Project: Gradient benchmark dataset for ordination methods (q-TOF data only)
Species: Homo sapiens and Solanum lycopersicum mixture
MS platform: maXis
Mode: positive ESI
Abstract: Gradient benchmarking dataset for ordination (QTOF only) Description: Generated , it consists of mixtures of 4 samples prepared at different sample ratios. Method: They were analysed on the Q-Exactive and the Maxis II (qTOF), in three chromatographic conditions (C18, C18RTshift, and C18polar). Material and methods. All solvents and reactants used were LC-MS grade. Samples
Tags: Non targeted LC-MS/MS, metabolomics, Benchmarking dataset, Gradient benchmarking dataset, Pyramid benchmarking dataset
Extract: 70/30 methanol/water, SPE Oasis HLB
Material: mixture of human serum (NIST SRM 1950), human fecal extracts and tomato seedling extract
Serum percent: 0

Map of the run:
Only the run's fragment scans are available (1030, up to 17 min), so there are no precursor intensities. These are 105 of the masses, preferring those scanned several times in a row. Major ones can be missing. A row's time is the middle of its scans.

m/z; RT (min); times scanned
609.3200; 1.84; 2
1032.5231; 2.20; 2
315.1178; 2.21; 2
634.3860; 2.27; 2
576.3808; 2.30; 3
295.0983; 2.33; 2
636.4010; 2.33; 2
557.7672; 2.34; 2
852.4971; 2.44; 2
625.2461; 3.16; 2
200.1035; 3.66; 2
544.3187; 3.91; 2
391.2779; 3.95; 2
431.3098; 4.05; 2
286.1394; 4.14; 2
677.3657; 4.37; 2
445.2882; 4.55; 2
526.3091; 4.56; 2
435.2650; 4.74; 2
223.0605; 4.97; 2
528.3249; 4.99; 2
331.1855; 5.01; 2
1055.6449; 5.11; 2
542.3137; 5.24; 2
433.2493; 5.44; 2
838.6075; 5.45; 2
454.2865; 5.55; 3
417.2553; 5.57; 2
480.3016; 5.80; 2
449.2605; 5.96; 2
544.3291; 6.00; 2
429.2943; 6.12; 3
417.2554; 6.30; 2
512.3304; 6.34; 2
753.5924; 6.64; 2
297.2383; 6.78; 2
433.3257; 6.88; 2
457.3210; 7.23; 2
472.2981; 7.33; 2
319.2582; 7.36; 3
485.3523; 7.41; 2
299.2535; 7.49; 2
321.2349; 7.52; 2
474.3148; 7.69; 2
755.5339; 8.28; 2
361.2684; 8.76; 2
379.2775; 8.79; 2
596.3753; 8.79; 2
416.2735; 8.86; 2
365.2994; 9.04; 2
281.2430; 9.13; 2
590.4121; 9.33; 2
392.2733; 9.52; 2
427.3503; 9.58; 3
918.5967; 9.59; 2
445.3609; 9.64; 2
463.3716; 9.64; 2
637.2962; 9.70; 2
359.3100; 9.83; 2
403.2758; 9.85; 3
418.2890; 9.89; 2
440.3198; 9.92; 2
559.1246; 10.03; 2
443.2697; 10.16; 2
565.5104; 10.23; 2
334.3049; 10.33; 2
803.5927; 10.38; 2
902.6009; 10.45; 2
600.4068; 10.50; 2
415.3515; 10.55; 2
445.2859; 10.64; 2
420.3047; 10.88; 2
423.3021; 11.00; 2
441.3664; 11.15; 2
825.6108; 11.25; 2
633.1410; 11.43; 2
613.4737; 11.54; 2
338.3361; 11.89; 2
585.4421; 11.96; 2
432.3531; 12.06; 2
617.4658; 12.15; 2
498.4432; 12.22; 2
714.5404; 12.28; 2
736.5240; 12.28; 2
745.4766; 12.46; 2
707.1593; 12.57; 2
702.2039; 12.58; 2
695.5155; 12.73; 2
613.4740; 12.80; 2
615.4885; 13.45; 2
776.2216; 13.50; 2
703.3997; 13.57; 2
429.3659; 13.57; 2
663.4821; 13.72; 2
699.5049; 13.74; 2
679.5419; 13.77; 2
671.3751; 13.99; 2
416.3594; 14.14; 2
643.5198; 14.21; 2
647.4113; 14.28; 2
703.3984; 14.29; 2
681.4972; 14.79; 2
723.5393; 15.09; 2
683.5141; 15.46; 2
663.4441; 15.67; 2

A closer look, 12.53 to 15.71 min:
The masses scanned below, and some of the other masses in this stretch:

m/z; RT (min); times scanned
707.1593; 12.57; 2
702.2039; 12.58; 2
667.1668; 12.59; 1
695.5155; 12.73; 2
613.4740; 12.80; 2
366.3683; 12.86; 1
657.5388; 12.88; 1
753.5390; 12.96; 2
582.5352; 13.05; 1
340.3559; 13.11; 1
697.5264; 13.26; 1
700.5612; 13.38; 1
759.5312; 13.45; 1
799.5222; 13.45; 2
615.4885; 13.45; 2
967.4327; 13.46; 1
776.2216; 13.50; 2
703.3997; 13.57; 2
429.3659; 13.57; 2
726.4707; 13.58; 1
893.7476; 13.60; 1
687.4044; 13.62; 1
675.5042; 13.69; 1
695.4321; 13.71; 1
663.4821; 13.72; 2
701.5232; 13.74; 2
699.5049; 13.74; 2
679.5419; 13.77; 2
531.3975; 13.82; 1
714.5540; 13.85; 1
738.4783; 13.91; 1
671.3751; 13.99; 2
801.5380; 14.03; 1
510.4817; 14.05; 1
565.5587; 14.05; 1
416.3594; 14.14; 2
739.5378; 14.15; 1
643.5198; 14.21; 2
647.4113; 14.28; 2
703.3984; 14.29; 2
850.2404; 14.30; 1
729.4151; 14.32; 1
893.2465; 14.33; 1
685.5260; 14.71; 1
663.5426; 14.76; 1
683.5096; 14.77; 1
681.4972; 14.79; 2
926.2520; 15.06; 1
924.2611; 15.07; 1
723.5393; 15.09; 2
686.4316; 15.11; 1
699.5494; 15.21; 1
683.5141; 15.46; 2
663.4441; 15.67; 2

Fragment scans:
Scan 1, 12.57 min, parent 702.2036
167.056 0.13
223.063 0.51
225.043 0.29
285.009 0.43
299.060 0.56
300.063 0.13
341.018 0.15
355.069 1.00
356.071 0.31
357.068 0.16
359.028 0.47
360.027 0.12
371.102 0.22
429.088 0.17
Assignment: Likely siloxane background ion. Confidence 0.95.

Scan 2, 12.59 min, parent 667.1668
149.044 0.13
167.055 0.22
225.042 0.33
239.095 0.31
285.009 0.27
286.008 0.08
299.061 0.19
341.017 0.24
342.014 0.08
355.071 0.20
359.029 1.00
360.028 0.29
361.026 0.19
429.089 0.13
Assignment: Likely siloxane background ion. Confidence 0.95.

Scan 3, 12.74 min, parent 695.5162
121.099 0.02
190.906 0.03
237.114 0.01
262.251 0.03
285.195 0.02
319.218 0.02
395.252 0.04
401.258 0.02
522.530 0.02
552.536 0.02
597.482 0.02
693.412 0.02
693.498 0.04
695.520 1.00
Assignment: Best ion formula, uncertain: C42H72NaO6+. This scan alone may not settle the call.

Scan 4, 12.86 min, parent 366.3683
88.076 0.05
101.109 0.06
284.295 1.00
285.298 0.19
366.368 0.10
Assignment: [M+H]+ of C24H47NO; a weak lead is N-cyclohexyloctadecanamide, CCCCCCCCCCCCCCCCCC(=O)NC1CCCCC1 or something close to it. Confidence 0.52. Likely class: Fatty Acyls.
Ranked candidates for C24H47NO [M+H]+: N-cyclohexyloctadecanamide, CCCCCCCCCCCCCCCCCC(=O)NC1CCCCC1 (0.50); something else (0.50)
Annotated peaks: 88.076 C4H10NO+; 284.295 C18H38NO+ (loss of C6H10)

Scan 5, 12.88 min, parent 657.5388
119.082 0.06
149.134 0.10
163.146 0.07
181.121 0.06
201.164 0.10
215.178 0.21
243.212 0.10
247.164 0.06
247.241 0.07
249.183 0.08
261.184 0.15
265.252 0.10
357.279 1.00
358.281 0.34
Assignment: Best ion formula, uncertain: C42H73O5+. This spectrum alone may not be enough to confirm it. Confidence 0.57.
Ranked candidates for C42H72O5 [M+H]+: CCCCCCCCC=CCCCCCCCC(=O)OC1CCC2(C)C(CCC3C2CC(O)C2(C)C(C(C)CCC(=O)O)CCC32)C1 (0.15); CCCCCCCCC=CCCCCCCCC(=O)OC1CCC2(C)C(C1)CC(O)C1C2CCC2(C)C(C(C)CCC(=O)O)CCC12 (in silico) (0.04); something else (0.81)
Annotated peaks: 149.134 C11H17+; 181.121 C11H17O2+; 201.164 C15H21+; 215.178 C16H23+; 243.212 C18H27+; 247.241 C18H31+; 249.183 C16H25O2+; 261.184 C17H25O2+; 265.252 C18H33O+; 357.279 C24H37O2+

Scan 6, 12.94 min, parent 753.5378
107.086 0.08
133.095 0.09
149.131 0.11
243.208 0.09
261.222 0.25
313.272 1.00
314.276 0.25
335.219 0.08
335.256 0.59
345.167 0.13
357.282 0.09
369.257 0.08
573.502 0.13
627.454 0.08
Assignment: Best ion formula, uncertain: C43H78O8P+. Confidence 0.56.
Annotated peaks: 107.086 C8H11+; 149.131 C11H17+; 243.208 C18H27+; 261.222 C18H29O+; 313.272 C19H37O3+; 335.219 C20H31O4+; 335.256 C21H35O3+; 357.282 C24H37O2+

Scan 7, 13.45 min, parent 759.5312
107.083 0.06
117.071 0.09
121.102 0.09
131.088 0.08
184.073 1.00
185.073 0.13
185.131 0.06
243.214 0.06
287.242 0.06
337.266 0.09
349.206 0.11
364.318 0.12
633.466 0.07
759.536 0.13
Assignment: Tentatively the lipid PC 32:4;O (C40H72NO9P, [M+NH4]+). Confidence 0.64.
Annotated peaks: 107.083 C3H11N2O2+; 117.071 C9H9+; 121.102 C9H13+; 184.073 C5H15NO4P+; 185.131 C14H17+; 364.318 C23H42NO2+; 759.536 C40H76N2O9P+ precursor

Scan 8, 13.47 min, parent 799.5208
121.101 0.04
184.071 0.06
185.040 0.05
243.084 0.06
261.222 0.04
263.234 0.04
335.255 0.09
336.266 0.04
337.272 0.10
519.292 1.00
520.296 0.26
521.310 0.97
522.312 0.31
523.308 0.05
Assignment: Best ion formula, uncertain: C45H77NaO8P+. This ion alone may not settle the call.

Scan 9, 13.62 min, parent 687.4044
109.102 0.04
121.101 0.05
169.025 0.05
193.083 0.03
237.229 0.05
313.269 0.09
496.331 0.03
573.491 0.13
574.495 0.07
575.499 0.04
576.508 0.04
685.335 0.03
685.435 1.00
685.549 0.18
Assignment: Best ion formula, uncertain: C44H56NaO5+. This ion alone may not settle the call.

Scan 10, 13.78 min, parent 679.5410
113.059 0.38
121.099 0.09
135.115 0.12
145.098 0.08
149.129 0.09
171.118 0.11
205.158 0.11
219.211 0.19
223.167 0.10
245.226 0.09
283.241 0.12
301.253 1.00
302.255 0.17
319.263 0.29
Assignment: Probably PE-Cer 34:0;O3, C36H75N2O7P, as [M+H]+. This scan alone may not settle the call. Confidence 0.73.
Annotated peaks: 113.059 C6H9O2+; 145.098 C6H13N2O2+; 149.129 C6H17N2O2+; 171.118 C13H15+; 205.158 C14H21O+; 219.211 C16H27+; 245.226 C18H29+; 301.253 C21H33O+; 319.263 C21H35O2+

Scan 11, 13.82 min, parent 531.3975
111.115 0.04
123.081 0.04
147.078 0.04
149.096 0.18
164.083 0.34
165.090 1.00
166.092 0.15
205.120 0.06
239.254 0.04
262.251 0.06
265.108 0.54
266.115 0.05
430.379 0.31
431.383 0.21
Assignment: Likely vitamin e succinate, Cc1c(C)c2c(c(C)c1OC(=O)CCC(=O)O)CCC(C)(CCCC(C)CCCC(C)CCCC(C)C)O2 or a close isomer (C33H54O5, [M+H]+). Confidence 0.89. Likely class: Prenol lipids.
Annotated peaks: 111.115 C8H15+; 123.081 C8H11O+; 149.096 C10H13O+; 165.090 C10H13O2+; 205.120 C13H17O2+; 265.108 C14H17O5+; 431.383 C29H51O2+ (loss of C4H4O3)

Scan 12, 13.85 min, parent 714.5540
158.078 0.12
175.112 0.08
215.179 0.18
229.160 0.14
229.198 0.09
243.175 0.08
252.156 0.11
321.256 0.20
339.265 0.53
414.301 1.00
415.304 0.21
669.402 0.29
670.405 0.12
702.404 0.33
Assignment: Best ion formula, uncertain: C40H76NO9+. This scan alone may not settle the call. Confidence 0.85.
Annotated peaks: 175.112 C12H15O+; 215.179 C16H23+; 229.160 C16H21O+; 243.175 C17H23O+; 321.256 C24H33+; 339.265 C24H35O+

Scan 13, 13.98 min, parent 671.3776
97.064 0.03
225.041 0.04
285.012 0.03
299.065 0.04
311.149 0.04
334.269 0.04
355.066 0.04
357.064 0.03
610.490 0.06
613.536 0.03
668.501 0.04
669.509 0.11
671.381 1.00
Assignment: Best ion formula, uncertain: C38H56ClN2O6+. This scan alone may not settle the call. Confidence 0.59.
Ranked candidates for C38H55ClN2O6 [M+H]+: CCCCCCCCC=CCCCCCCCC(=O)NCCOCc1nc(C)c(C(=O)OC)c(-c2ccccc2Cl)c1C(=O)OCC (in silico) (0.12); something else (0.88)
Annotated peaks: 97.064 C6H9O+; 671.381 C38H56ClN2O6+ precursor

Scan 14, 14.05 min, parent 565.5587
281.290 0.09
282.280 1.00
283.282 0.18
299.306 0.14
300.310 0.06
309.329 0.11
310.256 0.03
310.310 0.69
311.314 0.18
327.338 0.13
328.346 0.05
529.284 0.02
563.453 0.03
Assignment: [M+H]+ of C36H72N2O2; a weak lead is N-[2-(hexadecanoylamino)ethyl]octadecanamide, CCCCCCCCCCCCCCCCCC(=O)NCCNC(=O)CCCCCCCCCCCCCCC or something close to it. Confidence 0.52. Likely class: Fatty Acyls.
Ranked candidates for C36H72N2O2 [M+H]+: N-[2-(hexadecanoylamino)ethyl]octadecanamide, CCCCCCCCCCCCCCCCCC(=O)NCCNC(=O)CCCCCCCCCCCCCCC (0.43); something else (0.57)
Annotated peaks: 282.280 C18H36NO+; 299.306 C18H39N2O+; 309.329 C20H41N2+; 310.310 C20H40NO+; 327.338 C20H43N2O+

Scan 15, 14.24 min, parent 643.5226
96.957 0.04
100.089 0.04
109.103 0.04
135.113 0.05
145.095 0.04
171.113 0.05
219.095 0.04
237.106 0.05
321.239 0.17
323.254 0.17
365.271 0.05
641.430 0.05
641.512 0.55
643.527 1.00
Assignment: Best ion formula, uncertain: C39H72NaO5+.

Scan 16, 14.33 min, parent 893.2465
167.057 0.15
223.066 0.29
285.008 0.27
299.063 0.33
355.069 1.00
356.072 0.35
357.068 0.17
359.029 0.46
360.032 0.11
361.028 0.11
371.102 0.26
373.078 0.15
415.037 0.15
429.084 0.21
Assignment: Likely siloxane background ion. Confidence 0.95.

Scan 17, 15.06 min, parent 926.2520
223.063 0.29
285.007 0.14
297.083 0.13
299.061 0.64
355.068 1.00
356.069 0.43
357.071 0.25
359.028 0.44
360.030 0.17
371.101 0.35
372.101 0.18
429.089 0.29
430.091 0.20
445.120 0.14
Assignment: Likely siloxane background ion. Confidence 0.95.

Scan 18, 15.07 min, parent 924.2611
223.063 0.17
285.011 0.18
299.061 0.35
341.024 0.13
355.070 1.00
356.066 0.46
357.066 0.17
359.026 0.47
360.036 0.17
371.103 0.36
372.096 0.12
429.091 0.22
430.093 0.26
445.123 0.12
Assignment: Likely siloxane background ion. Confidence 0.95.

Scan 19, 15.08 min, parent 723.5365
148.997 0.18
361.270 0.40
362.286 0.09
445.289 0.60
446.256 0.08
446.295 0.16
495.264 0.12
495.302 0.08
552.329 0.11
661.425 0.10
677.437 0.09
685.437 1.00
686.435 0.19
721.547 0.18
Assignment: Best ion formula, uncertain: C40H76NaO9+. This ion alone may not settle the call.

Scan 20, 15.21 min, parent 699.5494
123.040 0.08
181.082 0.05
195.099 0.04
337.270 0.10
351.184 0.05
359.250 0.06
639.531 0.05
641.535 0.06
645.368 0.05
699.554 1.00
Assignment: Best ion formula, uncertain: C44H75O6+. This ion alone may not settle the call.

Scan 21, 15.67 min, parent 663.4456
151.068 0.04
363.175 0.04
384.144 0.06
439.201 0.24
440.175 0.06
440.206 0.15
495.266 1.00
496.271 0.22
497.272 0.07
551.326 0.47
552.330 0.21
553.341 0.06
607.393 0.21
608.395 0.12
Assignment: [M+H]+ of C42H63O4P, probably Tris(2,4-di-tert-butylphenyl)phosphate, CC(C)(C)c1ccc(OP(=O)(Oc2ccc(C(C)(C)C)cc2C(C)(C)C)Oc2ccc(C(C)(C)C)cc2C(C)(C)C)c(C(C)(C)C)c1. Confidence 0.83. Likely class: Organic phosphoric acids and derivatives.
Ranked candidates for C42H63O4P [M+H]+: Tris(2,4-di-tert-butylphenyl)phosphate, CC(C)(C)c1ccc(OP(=O)(Oc2ccc(C(C)(C)C)cc2C(C)(C)C)Oc2ccc(C(C)(C)C)cc2C(C)(C)C)c(C(C)(C)C)c1 (0.83); something else (0.17)
Annotated peaks: 439.201 C26H32O4P+; 495.266 C30H40O4P+ (loss of C12H24); 551.326 C34H48O4P+ (loss of C8H16); 553.341 C34H50O4P+ (loss of C8H14); 607.393 C38H56O4P+ (loss of C4H8)

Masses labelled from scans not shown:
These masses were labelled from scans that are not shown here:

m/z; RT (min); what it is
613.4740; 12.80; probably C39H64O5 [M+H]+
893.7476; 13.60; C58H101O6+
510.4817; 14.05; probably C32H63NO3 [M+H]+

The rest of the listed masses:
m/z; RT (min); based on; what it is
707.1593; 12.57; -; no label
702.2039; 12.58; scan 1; probably a siloxane background ion
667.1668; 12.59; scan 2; probably a siloxane background ion
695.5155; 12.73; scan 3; tentatively C42H72NaO6+
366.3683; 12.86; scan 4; tentatively N-cyclohexyloctadecanamide or an isomer, C24H47NO [M+H]+, usually a lab contaminant
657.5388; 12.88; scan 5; tentatively C42H73O5+
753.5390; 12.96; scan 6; tentatively C43H78O8P+
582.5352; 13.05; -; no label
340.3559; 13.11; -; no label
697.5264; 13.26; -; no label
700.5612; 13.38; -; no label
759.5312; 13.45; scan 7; tentatively PC 32:4;O, C40H72NO9P [M+NH4]+
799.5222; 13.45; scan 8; tentatively C45H77NaO8P+
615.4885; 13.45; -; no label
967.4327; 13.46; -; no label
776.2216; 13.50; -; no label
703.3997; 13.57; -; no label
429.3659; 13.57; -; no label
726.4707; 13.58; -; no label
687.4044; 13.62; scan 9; tentatively C44H56NaO5+
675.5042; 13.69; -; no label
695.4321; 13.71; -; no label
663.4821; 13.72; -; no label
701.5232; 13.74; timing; probably [M+Na]+ of the molecule that gives 679.5419 (likely PE-Cer 34:0;O3)
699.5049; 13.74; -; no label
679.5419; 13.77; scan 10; likely PE-Cer 34:0;O3, C36H75N2O7P [M+H]+
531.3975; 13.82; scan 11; likely vitamin e succinate or an isomer, C33H54O5 [M+H]+
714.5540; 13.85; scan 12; tentatively C40H76NO9+
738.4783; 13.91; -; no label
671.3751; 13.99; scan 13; tentatively C38H56ClN2O6+
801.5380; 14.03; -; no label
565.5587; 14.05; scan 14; tentatively N-[2-(hexadecanoylamino)ethyl]octadecanamide or an isomer, C36H72N2O2 [M+H]+, usually a lab contaminant
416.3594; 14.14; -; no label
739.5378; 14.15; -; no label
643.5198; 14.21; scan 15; tentatively C39H72NaO5+
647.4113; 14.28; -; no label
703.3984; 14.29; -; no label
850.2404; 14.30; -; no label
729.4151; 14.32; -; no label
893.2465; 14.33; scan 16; probably a siloxane background ion
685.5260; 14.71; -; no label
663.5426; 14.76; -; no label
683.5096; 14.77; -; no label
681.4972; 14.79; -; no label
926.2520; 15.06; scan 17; probably a siloxane background ion
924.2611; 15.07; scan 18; probably a siloxane background ion
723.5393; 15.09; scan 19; tentatively C40H76NaO9+
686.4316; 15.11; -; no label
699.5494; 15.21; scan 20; tentatively C44H75O6+
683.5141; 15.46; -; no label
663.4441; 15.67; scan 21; likely Tris(2,4-di-tert-butylphenyl)phosphate, C42H63O4P [M+H]+, usually a lab contaminant

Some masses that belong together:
- At 13.77 min, 2 masses probably come from one molecule, likely PE-Cer 34:0;O3 (C36H75N2O7P): 679.5419 [M+H]+ and 701.5232 [M+Na]+.